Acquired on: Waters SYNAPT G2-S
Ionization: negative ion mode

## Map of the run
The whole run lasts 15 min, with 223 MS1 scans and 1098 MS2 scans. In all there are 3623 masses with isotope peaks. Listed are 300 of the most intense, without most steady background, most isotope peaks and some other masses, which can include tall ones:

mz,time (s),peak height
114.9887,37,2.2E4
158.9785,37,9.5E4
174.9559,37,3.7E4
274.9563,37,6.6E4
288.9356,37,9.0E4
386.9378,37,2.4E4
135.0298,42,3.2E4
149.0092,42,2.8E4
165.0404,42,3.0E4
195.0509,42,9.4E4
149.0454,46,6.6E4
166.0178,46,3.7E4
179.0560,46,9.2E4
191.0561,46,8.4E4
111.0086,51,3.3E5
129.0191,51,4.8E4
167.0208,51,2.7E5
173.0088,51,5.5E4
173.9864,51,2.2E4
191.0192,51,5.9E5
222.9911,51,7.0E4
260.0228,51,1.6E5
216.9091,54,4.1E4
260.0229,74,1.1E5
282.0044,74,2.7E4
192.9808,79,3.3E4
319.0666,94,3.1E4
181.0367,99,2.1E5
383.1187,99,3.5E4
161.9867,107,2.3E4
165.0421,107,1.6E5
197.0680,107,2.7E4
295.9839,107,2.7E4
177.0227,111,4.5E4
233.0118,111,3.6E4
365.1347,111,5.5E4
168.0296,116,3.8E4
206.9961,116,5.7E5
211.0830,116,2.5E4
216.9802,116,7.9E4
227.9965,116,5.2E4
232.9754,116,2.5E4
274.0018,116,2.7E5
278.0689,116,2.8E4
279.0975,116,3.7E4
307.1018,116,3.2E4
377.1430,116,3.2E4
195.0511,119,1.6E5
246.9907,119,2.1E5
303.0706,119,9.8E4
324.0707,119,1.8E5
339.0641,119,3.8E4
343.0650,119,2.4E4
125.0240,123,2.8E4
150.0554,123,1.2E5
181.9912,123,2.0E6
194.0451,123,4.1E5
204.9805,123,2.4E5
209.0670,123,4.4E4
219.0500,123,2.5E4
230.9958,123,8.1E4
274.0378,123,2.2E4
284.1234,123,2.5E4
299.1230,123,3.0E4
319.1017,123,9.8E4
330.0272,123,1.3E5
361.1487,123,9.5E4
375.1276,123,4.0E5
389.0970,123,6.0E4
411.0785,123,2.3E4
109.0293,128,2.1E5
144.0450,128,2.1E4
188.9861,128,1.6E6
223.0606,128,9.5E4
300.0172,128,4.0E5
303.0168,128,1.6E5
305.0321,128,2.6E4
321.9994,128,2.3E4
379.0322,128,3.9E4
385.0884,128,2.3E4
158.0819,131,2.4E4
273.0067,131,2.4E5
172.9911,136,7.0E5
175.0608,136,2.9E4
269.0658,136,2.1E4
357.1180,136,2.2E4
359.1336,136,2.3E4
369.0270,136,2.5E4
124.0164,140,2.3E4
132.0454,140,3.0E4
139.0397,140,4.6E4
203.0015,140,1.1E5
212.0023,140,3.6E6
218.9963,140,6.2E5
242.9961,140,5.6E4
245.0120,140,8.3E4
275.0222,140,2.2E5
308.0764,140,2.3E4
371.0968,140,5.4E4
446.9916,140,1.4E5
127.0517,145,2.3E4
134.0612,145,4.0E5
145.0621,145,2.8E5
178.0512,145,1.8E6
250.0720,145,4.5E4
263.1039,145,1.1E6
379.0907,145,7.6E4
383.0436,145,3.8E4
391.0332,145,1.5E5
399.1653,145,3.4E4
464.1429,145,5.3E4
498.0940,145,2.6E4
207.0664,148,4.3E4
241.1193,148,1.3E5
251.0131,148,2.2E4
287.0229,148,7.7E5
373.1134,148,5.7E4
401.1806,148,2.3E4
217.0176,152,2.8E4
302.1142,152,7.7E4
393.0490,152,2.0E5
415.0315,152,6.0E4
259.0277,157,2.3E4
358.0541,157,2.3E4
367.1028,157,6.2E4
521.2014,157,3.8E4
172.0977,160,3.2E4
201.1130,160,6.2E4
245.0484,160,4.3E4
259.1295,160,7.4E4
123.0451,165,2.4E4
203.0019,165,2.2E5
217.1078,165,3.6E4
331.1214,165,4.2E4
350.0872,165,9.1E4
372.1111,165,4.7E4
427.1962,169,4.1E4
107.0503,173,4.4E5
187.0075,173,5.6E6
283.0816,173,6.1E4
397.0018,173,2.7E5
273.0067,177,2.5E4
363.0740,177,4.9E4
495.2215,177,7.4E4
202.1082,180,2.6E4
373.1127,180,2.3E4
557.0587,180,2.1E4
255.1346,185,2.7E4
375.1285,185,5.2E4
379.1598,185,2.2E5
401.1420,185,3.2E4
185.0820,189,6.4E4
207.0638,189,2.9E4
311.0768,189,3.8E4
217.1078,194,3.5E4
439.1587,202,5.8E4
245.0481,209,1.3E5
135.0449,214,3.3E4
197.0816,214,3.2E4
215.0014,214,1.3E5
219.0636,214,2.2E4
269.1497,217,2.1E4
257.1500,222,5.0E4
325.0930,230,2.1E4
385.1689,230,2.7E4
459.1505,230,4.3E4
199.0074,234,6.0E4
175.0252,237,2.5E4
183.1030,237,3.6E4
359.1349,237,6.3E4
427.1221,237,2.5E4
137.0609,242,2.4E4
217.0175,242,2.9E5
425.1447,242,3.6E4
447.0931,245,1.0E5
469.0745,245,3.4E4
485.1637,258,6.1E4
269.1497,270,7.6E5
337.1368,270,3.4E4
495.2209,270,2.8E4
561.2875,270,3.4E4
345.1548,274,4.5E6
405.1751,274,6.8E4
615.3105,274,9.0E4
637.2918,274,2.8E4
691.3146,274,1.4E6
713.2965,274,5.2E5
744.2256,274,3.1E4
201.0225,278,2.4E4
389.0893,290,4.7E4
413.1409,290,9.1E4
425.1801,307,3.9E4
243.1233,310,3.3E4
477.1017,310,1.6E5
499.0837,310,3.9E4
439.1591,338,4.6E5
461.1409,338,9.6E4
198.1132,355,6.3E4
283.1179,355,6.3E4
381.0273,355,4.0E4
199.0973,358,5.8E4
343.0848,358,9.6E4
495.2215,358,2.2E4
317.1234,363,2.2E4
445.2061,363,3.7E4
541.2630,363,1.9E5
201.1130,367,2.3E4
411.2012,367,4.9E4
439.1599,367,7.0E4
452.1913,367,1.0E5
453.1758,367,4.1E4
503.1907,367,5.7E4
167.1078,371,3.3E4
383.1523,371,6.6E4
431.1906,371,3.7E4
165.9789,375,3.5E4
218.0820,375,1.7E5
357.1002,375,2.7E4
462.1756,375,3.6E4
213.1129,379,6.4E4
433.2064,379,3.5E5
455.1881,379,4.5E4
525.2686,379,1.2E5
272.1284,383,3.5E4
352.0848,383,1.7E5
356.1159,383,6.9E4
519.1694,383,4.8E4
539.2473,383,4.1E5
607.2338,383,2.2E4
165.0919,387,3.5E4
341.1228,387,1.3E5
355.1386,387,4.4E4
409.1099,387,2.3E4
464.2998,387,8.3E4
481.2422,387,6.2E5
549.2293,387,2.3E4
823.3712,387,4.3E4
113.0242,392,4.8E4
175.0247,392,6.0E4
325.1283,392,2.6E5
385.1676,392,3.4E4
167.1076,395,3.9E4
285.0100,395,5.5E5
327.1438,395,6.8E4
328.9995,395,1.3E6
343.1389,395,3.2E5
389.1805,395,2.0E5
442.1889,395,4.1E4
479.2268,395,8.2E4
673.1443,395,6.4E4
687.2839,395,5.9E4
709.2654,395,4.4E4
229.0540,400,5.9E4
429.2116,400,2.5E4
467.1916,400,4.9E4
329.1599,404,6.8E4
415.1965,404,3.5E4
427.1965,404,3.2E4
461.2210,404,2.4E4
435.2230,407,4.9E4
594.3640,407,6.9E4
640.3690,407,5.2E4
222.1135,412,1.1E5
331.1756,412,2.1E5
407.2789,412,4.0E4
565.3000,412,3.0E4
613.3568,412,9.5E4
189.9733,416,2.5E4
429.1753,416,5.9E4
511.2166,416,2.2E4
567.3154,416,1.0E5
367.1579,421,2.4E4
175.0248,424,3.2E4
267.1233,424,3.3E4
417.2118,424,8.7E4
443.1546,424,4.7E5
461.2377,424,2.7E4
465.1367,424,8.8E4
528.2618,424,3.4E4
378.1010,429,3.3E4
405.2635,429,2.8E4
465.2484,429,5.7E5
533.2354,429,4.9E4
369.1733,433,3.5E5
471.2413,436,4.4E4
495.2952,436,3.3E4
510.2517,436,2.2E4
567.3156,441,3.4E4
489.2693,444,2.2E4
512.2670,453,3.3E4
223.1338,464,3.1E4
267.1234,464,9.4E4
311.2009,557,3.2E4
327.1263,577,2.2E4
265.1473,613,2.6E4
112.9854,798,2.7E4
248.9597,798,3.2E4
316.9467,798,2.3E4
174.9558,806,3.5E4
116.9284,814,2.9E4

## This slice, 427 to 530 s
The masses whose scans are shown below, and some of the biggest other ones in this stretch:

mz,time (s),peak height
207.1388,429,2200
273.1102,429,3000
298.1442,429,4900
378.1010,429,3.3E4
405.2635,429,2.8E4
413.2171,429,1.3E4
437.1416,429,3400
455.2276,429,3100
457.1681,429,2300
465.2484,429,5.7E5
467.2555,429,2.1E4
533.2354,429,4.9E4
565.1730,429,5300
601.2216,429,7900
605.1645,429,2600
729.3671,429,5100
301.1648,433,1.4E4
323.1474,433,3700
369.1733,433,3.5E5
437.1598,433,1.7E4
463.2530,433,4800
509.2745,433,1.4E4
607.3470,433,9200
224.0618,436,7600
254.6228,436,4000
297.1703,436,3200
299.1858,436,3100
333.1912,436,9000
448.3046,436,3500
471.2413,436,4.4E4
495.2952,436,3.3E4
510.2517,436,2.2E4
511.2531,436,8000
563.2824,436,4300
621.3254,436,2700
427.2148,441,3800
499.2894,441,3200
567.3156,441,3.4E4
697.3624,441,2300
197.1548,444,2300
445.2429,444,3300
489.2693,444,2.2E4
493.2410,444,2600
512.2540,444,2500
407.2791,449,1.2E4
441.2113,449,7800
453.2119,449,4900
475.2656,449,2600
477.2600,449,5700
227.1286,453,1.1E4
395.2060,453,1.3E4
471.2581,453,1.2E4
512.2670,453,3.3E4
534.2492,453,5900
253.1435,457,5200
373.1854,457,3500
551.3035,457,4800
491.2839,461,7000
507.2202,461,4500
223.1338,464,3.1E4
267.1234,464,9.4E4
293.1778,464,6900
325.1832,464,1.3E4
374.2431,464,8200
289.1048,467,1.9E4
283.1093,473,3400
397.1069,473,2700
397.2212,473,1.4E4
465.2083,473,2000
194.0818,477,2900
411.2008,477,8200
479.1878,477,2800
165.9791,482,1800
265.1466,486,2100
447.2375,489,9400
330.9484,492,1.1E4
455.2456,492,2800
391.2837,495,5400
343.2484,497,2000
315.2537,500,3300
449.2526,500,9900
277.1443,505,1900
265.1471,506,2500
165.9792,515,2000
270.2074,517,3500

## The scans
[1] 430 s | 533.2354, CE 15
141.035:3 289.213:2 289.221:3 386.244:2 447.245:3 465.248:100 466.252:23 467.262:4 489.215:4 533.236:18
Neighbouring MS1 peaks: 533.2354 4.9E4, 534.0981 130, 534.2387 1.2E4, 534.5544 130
Tentatively Androsterone glucuronide, CC12CCC3C(CCC4CC(OC5OC(C(=O)O)C(O)C(O)C5O)CCC43C)C1CCC2=O or a related isomer (C25H38O8, [M-H+HCOONa]-). Estimated probability 0.52. Class: Steroids and steroid derivatives. This ion alone may not settle the call.

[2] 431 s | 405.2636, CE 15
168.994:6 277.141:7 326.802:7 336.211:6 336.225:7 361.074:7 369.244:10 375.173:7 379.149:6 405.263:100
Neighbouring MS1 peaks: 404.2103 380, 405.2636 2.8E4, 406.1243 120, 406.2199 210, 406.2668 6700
Best ion formula, uncertain: C24H37O5-.

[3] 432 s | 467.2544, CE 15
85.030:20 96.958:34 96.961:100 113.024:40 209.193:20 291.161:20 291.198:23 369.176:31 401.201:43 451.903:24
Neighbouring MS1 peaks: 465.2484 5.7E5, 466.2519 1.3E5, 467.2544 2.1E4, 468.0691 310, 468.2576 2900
Unknown.

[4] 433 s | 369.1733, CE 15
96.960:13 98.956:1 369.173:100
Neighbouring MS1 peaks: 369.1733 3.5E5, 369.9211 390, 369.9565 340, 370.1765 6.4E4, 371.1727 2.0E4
Likely epiandrosterone sulfate, CC12CCC3C(CCC4CC(OS(=O)(=O)O)CCC43C)C1CCC2=O (C19H30O5S, [M-H]-). Estimated probability 0.78. Class: Steroids and steroid derivatives.
Candidates for C19H30O5S [M-H]-, with the chance of each:
- epiandrosterone sulfate, CC12CCC3C(CCC4CC(OS(=O)(=O)O)CCC43C)C1CCC2=O, p=78%
- 4-androsten-3beta,17beta-diol 17-sulfate, CC12CCC(O)C=C1CCC1C2CCC2(C)C(OS(=O)(=O)O)CCC12, p=5%
- other, p=17%
Peak assignments:
- 369.173 precursor
- 96.960 HO4S- hydrogen sulfate

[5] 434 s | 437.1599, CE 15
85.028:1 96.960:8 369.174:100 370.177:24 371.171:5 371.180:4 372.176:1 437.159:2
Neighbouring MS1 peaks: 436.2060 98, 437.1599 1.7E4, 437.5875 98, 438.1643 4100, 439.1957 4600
Elutes with scan 4, and together they fit one molecule, C19H30O5S, as [M-H]- there and [M-H+HCOONa]- here. From this scan alone: Tentative formulas, best first: C22H29O7S- 0.11.

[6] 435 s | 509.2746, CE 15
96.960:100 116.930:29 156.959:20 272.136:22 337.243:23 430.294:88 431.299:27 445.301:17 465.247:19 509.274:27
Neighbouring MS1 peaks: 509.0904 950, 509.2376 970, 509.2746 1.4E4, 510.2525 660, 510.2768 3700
Best ion formula, uncertain: C27H41O9-. A better scan would help confirm this. Much of the strong signal is not assigned to this ion.

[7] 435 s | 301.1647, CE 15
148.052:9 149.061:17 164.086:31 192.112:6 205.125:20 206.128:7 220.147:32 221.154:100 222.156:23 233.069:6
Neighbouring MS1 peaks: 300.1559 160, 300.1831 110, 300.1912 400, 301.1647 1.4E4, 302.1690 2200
Best ion formula, uncertain: C15H25O6-. Estimated probability 0.54.
Peak assignments:
- 221.154 C14H21O2- (CH4O4 lost)
- 205.125 C13H17O2-
- 149.061 C9H9O2-

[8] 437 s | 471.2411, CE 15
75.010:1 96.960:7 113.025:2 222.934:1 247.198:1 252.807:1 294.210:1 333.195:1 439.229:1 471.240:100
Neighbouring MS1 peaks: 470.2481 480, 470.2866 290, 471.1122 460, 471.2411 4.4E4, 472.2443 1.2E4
C24H39O7S-; most likely C24H40O7S as [M-H]-. No structure assigned. Estimated probability 0.92. Class: Steroids and steroid derivatives. A better scan would help confirm this.
Candidates for C24H40O7S [M-H]-, with the chance of each:
- Ursodeoxycholic acid 3-sulfate, CC(CCC(=O)O)C1CCC2C3C(O)CC4CC(OS(=O)(=O)O)CCC4(C)C3CCC12C, p=4%
- 3-Ketopetromyzonol sulfate, CC(CCCOS(=O)(=O)O)C1CCC2C3C(O)CC4CC(=O)CCC4(C)C3CC(O)C12C, p=4%
- deoxycholic acid 12-sulfate, CC(CCC(=O)O)C1CCC2C3CCC4CC(O)CCC4(C)C3CC(OS(=O)(=O)O)C12C, p=4%
- Chenodeoxycholic acid sulfate, CC(CCC(=O)O)C1CCC2C3C(OS(=O)(=O)O)CC4CC(O)CCC4(C)C3CCC12C, p=3%
- other, p=85%
Peak assignments:
- 471.240 precursor
- 113.025 C5H5O3-
- 96.960 HO4S-
- 75.010 C2H3O3-

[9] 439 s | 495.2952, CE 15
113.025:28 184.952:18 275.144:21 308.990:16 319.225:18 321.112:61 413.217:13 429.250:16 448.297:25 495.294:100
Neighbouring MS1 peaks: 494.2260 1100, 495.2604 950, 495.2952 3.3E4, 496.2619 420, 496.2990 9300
Ion formula C27H43O8-; adduct and structure open. A better scan would help confirm this.

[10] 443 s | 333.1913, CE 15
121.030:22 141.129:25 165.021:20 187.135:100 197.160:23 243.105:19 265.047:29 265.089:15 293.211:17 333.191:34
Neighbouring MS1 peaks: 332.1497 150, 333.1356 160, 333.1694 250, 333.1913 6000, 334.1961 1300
Best ion formula, uncertain: C16H29O7-.

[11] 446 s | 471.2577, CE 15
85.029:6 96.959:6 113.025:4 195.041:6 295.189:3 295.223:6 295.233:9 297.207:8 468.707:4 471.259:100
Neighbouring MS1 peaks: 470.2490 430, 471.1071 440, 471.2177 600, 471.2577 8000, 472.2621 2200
Best ion formula, uncertain: C24H39O9-. This ion alone may not settle the call.

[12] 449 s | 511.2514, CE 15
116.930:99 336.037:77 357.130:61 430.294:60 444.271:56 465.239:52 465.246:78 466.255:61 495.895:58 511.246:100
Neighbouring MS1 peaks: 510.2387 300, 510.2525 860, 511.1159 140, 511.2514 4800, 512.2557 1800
Ion formula C24H40NaO10-; adduct and structure open. This ion alone may not settle the call. Much of the strong signal is not assigned to this ion.

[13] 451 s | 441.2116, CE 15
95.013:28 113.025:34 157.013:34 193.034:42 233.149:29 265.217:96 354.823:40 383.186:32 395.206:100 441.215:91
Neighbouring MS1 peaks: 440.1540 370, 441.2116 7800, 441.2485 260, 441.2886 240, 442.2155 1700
Best ion formula, uncertain: C22H33O9-. A better scan would help confirm this.

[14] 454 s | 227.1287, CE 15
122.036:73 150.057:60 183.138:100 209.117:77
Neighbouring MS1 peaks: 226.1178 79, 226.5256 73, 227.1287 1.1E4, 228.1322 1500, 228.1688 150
C12H19O4-; most likely C12H20O4 as [M-H]-. No structure assigned. Estimated probability 0.89.
Peak assignments:
- 209.117 C12H17O3- (H2O lost)
- 183.138 C11H19O2- (CO2 lost)

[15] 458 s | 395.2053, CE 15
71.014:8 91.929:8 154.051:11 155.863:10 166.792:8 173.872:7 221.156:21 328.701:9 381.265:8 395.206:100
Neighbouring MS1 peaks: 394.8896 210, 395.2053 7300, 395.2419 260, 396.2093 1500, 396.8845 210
Elutes with scan 13, which has this ion among its fragments, so it may be a piece broken off in the ion source. Going by this scan only: Best ion formula, uncertain: C21H31O7-. A better scan would help confirm this.

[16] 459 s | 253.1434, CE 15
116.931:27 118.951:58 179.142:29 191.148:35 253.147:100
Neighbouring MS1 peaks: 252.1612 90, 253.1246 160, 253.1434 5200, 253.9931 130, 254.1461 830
Ion formula C14H21O4-; adduct and structure open. A better scan would help confirm this. Much of the strong signal is not assigned to this ion.

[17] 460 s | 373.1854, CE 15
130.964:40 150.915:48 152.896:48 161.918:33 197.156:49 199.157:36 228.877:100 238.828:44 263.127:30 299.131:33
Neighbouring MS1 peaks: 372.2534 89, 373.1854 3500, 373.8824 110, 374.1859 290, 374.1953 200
Best ion formula, uncertain: C18H29O8-. A better scan would help confirm this. Much of the strong signal is not assigned to this ion.

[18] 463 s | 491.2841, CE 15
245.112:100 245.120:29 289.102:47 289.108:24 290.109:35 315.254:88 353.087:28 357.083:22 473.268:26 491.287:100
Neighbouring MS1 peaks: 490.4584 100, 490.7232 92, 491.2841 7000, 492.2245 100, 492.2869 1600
Precursor loses C6H8O6 to 315.254.

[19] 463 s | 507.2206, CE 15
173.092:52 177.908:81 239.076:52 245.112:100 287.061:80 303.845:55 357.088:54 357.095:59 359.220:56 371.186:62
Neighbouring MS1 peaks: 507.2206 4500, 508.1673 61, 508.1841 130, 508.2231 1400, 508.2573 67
Best ion formula, uncertain: C26H35O10-. A better scan would help confirm this. Much of the strong signal is not assigned to this ion.

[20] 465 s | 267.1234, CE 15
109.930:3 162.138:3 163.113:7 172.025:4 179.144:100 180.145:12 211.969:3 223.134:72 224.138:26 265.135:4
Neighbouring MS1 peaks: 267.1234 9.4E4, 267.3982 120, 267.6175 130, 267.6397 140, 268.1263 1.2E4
C14H19O5-; most likely C14H20O5 as [M-H]-. No structure assigned. A better scan would help confirm this. Estimated probability 0.83.
Candidates for C14H20O5 [M-H]-, with the chance of each:
- CCCCCc1oc(CCC(=O)O)c(C(=O)O)c1C, p=31%
- 2-(1-carboxyethyl)-4-methyl-5-pentylfuran-3-carboxylic acid, CCCCCc1oc(C(C)C(=O)O)c(C(=O)O)c1C, p=3%
- other, p=66%
Peak assignments:
- 223.134 C13H19O3- (CO2 lost)
- 179.144 C12H19O- (C2O4 lost)
- 163.113 C11H15O- (C3H4O4 lost)

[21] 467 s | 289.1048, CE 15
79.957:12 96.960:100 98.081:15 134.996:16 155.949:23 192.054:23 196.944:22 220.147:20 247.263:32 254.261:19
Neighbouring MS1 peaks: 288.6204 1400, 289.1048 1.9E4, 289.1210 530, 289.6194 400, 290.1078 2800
Ion formula C14H18NaO5-; adduct and structure open. This ion alone may not settle the call. Much of the strong signal is not assigned to this ion.

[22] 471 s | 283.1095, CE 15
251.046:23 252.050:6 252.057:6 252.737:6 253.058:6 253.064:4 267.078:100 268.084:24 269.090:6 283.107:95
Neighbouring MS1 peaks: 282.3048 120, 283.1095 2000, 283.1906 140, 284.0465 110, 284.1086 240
Tentative formulas, best first: C16H15N2O3- 0.52; C14H20O4P- 0.23. Top candidate: [M-H]- of C16H16N2O3. If C16H15N2O3-: fragments: 267.078 C15H11N2O3-, 253.064 C14H9N2O3-.

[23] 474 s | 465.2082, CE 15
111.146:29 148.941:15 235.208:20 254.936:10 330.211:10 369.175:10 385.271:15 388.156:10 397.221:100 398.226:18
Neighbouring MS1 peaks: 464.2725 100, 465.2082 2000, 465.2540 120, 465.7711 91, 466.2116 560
Best ion formula, uncertain: C22H34NaO9-. This ion alone may not settle the call. Estimated probability 0.63.
Peak assignments:
- 235.208 C16H27O-

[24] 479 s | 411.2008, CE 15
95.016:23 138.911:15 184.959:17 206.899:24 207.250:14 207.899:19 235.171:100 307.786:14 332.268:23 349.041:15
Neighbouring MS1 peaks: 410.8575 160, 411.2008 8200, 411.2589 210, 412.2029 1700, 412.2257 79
Best ion formula, uncertain: C21H31O8-. A better scan would help confirm this. Much of the strong signal is not assigned to this ion.

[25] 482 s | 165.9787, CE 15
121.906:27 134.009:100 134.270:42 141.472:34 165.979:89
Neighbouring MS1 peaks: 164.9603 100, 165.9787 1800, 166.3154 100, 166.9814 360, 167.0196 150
Ion formula C7H4NS2-; adduct and structure open. A better scan would help confirm this. Much of the strong signal is not assigned to this ion.

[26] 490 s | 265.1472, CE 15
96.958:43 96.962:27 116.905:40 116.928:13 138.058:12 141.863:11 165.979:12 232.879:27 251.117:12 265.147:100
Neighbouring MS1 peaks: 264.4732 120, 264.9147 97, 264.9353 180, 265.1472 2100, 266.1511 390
Best ion formula, uncertain: C12H25O4S-. A better scan would help confirm this. Much of the strong signal is not assigned to this ion.

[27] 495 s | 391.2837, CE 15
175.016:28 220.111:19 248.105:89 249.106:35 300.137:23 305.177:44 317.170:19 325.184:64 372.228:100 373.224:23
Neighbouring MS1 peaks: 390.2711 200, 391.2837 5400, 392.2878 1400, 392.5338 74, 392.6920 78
Ion formula C24H39O4-; adduct and structure open. A better scan would help confirm this.

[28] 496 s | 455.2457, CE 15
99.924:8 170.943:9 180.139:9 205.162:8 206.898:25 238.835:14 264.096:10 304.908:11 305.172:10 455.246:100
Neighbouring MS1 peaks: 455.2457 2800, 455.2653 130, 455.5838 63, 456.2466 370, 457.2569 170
Ion formula C24H39O6S-; adduct and structure open. A better scan would help confirm this.

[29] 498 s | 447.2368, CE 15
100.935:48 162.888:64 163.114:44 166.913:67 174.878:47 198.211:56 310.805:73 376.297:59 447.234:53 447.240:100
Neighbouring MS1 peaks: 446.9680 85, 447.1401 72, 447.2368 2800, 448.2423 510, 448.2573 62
Best ion formula, uncertain: C25H35O7-. A better scan would help confirm this. Much of the strong signal is not assigned to this ion.

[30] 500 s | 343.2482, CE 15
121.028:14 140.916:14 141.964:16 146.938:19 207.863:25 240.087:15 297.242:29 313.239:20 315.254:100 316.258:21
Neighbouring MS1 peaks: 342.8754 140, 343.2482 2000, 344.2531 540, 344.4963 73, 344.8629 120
Best ion formula, uncertain: C19H35O5-. Estimated probability 0.78.
Peak assignments:
- 315.254 C18H35O4- (CO lost)
- 313.239 C18H33O4- (CH2O lost)
- 297.242 C18H33O3- (CH2O2 lost)
- 121.028 C7H5O2-

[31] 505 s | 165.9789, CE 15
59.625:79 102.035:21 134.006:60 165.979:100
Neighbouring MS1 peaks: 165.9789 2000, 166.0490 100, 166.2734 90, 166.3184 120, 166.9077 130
Ion formula C7H4NS2-; adduct and structure open. Estimated probability 0.99. Class: Benzothiazoles.
Peak assignments:
- 165.979 precursor
- 134.006 C7H4NS- (S lost)
- 102.035 C7H4N- (S2 lost)

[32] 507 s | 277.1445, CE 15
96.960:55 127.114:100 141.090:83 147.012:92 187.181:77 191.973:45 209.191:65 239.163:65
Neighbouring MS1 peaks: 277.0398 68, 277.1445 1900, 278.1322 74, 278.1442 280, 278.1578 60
C16H21O4-; most likely C16H22O4 as [M-H]-. No structure assigned. Much of the strong signal is not assigned to this ion.

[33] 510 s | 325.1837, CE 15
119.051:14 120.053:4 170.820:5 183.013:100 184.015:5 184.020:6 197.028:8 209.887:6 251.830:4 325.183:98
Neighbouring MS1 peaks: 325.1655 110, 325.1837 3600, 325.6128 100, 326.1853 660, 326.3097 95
C18H29O3S-; most likely C18H30O3S as [M-H]-. No structure assigned. Estimated probability 0.93. Class: Benzene and substituted derivatives. A better scan would help confirm this.
Candidates for C18H30O3S [M-H]-, with the chance of each:
- 4-dodecan-2-ylbenzenesulfonic acid, CCCCCCCCCCC(C)c1ccc(S(=O)(=O)O)cc1, p=16%
- 4-dodecan-3-ylbenzenesulfonic acid, CCCCCCCCCC(CC)c1ccc(S(=O)(=O)O)cc1, p=11%
- 4-dodecan-4-ylbenzenesulfonic acid, CCCCCCCCC(CCC)c1ccc(S(=O)(=O)O)cc1, p=5%
- 4-dodecan-5-ylbenzenesulfonic acid, CCCCCCCC(CCCC)c1ccc(S(=O)(=O)O)cc1, p=3%
- other, p=65%
Peak assignments:
- 325.183 precursor
- 197.028 C9H9O3S- (C9H20 lost)
- 183.013 C8H7O3S- (C10H22 lost)
- 119.051 C8H7O-

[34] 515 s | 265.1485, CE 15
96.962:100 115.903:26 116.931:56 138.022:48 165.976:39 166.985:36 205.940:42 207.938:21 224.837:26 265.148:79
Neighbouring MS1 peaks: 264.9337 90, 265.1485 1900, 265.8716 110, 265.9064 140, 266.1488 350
Best ion formula, uncertain: C12H25O4S-. A better scan would help confirm this. Much of the strong signal is not assigned to this ion.

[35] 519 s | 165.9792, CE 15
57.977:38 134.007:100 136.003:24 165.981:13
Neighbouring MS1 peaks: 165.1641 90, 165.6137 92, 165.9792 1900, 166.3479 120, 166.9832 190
Tentatively 2-Mercaptobenzothiazole, Sc1nc2ccccc2s1 or a related isomer (C7H5NS2, [M-H]-). Estimated probability 0.61.
Candidates for C7H5NS2 [M-H]-, with the chance of each:
- 2-Mercaptobenzothiazole, Sc1nc2ccccc2s1, p=34%
- 1,2-benzodithiol-3-imine, N=c1ssc2ccccc12, p=6%
- 1H-2,1-benzothiazole-3-thione, S=c1s[nH]c2ccccc12, p=4%
- 1,3-benzodithiol-2-imine, N=c1sc2ccccc2s1, p=3%
- [S-][n+]1csc2ccccc21 (in silico), p=3%
- other, p=50%
Peak assignments:
- 165.981 precursor
- 134.007 C7H4NS- (S lost)
- 57.977 CNS- (C6H4S lost)

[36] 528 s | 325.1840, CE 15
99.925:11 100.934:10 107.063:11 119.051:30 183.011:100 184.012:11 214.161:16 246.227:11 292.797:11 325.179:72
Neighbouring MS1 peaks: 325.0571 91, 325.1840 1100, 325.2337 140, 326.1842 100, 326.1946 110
C18H29O3S-; most likely C18H30O3S as [M-H]-. No structure assigned. Estimated probability 0.89. Class: Benzene and substituted derivatives. A better scan would help confirm this. The spectrum may be mixed.
Peak assignments:
- 183.011 C8H7O3S- (C10H22 lost)
- 119.051 C8H7O-

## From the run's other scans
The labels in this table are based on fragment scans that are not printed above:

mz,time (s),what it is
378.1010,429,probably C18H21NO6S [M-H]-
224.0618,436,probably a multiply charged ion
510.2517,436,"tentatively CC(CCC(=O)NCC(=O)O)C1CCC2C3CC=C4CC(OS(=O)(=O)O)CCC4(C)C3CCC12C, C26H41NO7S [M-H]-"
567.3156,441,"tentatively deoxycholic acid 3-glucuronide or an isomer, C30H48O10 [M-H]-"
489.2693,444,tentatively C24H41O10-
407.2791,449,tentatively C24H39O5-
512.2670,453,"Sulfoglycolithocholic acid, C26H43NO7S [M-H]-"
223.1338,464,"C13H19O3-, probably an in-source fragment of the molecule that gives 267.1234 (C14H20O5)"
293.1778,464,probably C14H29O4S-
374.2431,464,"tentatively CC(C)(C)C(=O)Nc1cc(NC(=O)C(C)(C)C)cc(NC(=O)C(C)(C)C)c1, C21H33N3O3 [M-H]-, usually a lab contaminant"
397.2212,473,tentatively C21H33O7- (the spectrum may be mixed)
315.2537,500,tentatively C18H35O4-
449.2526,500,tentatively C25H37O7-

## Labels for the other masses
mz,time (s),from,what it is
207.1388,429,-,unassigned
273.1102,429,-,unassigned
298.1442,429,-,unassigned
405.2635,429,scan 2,tentatively C24H37O5-
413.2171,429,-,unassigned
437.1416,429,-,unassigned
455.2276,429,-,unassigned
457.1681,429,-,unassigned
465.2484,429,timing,probably [M-H]- of the molecule that gives 533.2354 (tentatively Androsterone glucuronide or an isomer)
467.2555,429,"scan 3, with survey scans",probably an isotope peak of 465.2484
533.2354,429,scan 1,"tentatively Androsterone glucuronide or an isomer, C25H38O8 [M-H+HCOONa]-"
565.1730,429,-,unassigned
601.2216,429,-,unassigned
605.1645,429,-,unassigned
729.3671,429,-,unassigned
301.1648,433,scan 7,tentatively C15H25O6-
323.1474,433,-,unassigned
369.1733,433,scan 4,"likely epiandrosterone sulfate, C19H30O5S [M-H]-"
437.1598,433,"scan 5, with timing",probably [M-H+HCOONa]- of the molecule that gives 369.1733 (likely epiandrosterone sulfate)
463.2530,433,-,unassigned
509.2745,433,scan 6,tentatively C27H41O9- (the spectrum may be mixed)
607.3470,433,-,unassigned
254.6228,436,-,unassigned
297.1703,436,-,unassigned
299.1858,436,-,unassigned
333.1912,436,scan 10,tentatively C16H29O7-
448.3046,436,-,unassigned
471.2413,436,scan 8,probably C24H40O7S [M-H]-
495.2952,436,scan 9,probably C27H43O8-
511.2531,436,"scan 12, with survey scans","probably an isotope peak of 510.2517, and not the ion that its scan alone suggests"
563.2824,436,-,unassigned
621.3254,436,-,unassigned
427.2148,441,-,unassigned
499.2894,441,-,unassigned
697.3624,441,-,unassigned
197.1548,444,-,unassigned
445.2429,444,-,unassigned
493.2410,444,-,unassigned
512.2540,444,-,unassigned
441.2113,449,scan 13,tentatively C22H33O9-
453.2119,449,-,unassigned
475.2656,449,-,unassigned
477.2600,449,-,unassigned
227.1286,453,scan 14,probably C12H20O4 [M-H]-
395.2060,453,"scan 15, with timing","C21H31O7-, probably an in-source fragment of the molecule that gives 441.2113 (tentatively C22H33O9-)"
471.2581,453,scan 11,tentatively C24H39O9-
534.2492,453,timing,probably [M+Na-2H]- of the molecule that gives 512.2670 (Sulfoglycolithocholic acid)
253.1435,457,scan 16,probably C14H21O4- (the spectrum may be mixed)
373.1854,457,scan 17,tentatively C18H29O8- (the spectrum may be mixed)
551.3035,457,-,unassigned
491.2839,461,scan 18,unassigned
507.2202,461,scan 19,tentatively C26H35O10- (the spectrum may be mixed)
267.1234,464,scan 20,probably C14H20O5 [M-H]-
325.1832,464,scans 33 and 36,probably C18H30O3S [M-H]-
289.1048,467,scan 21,probably C14H18NaO5- (the spectrum may be mixed)
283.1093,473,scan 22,unassigned
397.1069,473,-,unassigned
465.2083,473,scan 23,tentatively C22H34NaO9-
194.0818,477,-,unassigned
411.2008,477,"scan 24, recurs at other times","tentatively C21H31O8- (the spectrum may be mixed) (perhaps background, or a peak's tail)"
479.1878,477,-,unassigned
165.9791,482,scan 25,probably C7H4NS2- (the spectrum may be mixed)
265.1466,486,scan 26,tentatively C12H25O4S- (the spectrum may be mixed)
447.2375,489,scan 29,tentatively C25H35O7- (the spectrum may be mixed)
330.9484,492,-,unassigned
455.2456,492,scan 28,probably C24H39O6S-
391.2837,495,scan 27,probably C24H39O4-
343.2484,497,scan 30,tentatively C19H35O5-
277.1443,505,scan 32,probably C16H22O4 [M-H]- (the spectrum may be mixed)
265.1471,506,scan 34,tentatively C12H25O4S- (the spectrum may be mixed)
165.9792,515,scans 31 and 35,"tentatively 2-Mercaptobenzothiazole or an isomer, C7H5NS2 [M-H]-, usually a lab contaminant"
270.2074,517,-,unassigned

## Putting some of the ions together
- At 429 s, 2 masses probably come from one molecule, tentatively Androsterone glucuronide or an isomer (C25H38O8): 533.2354 [M-H+HCOONa]- and 465.2484 [M-H]-.
- At 433 s, 2 masses probably come from one molecule, likely epiandrosterone sulfate (C19H30O5S): 369.1733 [M-H]- and 437.1598 [M-H+HCOONa]-.
- At 453 s, 2 masses probably come from one molecule, Sulfoglycolithocholic acid (C26H43NO7S): 512.2670 [M-H]- and 534.2492 [M+Na-2H]-.
- At 464 s, 2 masses probably come from one molecule, C14H20O5: 267.1234 [M-H]- and 223.1338 fragment.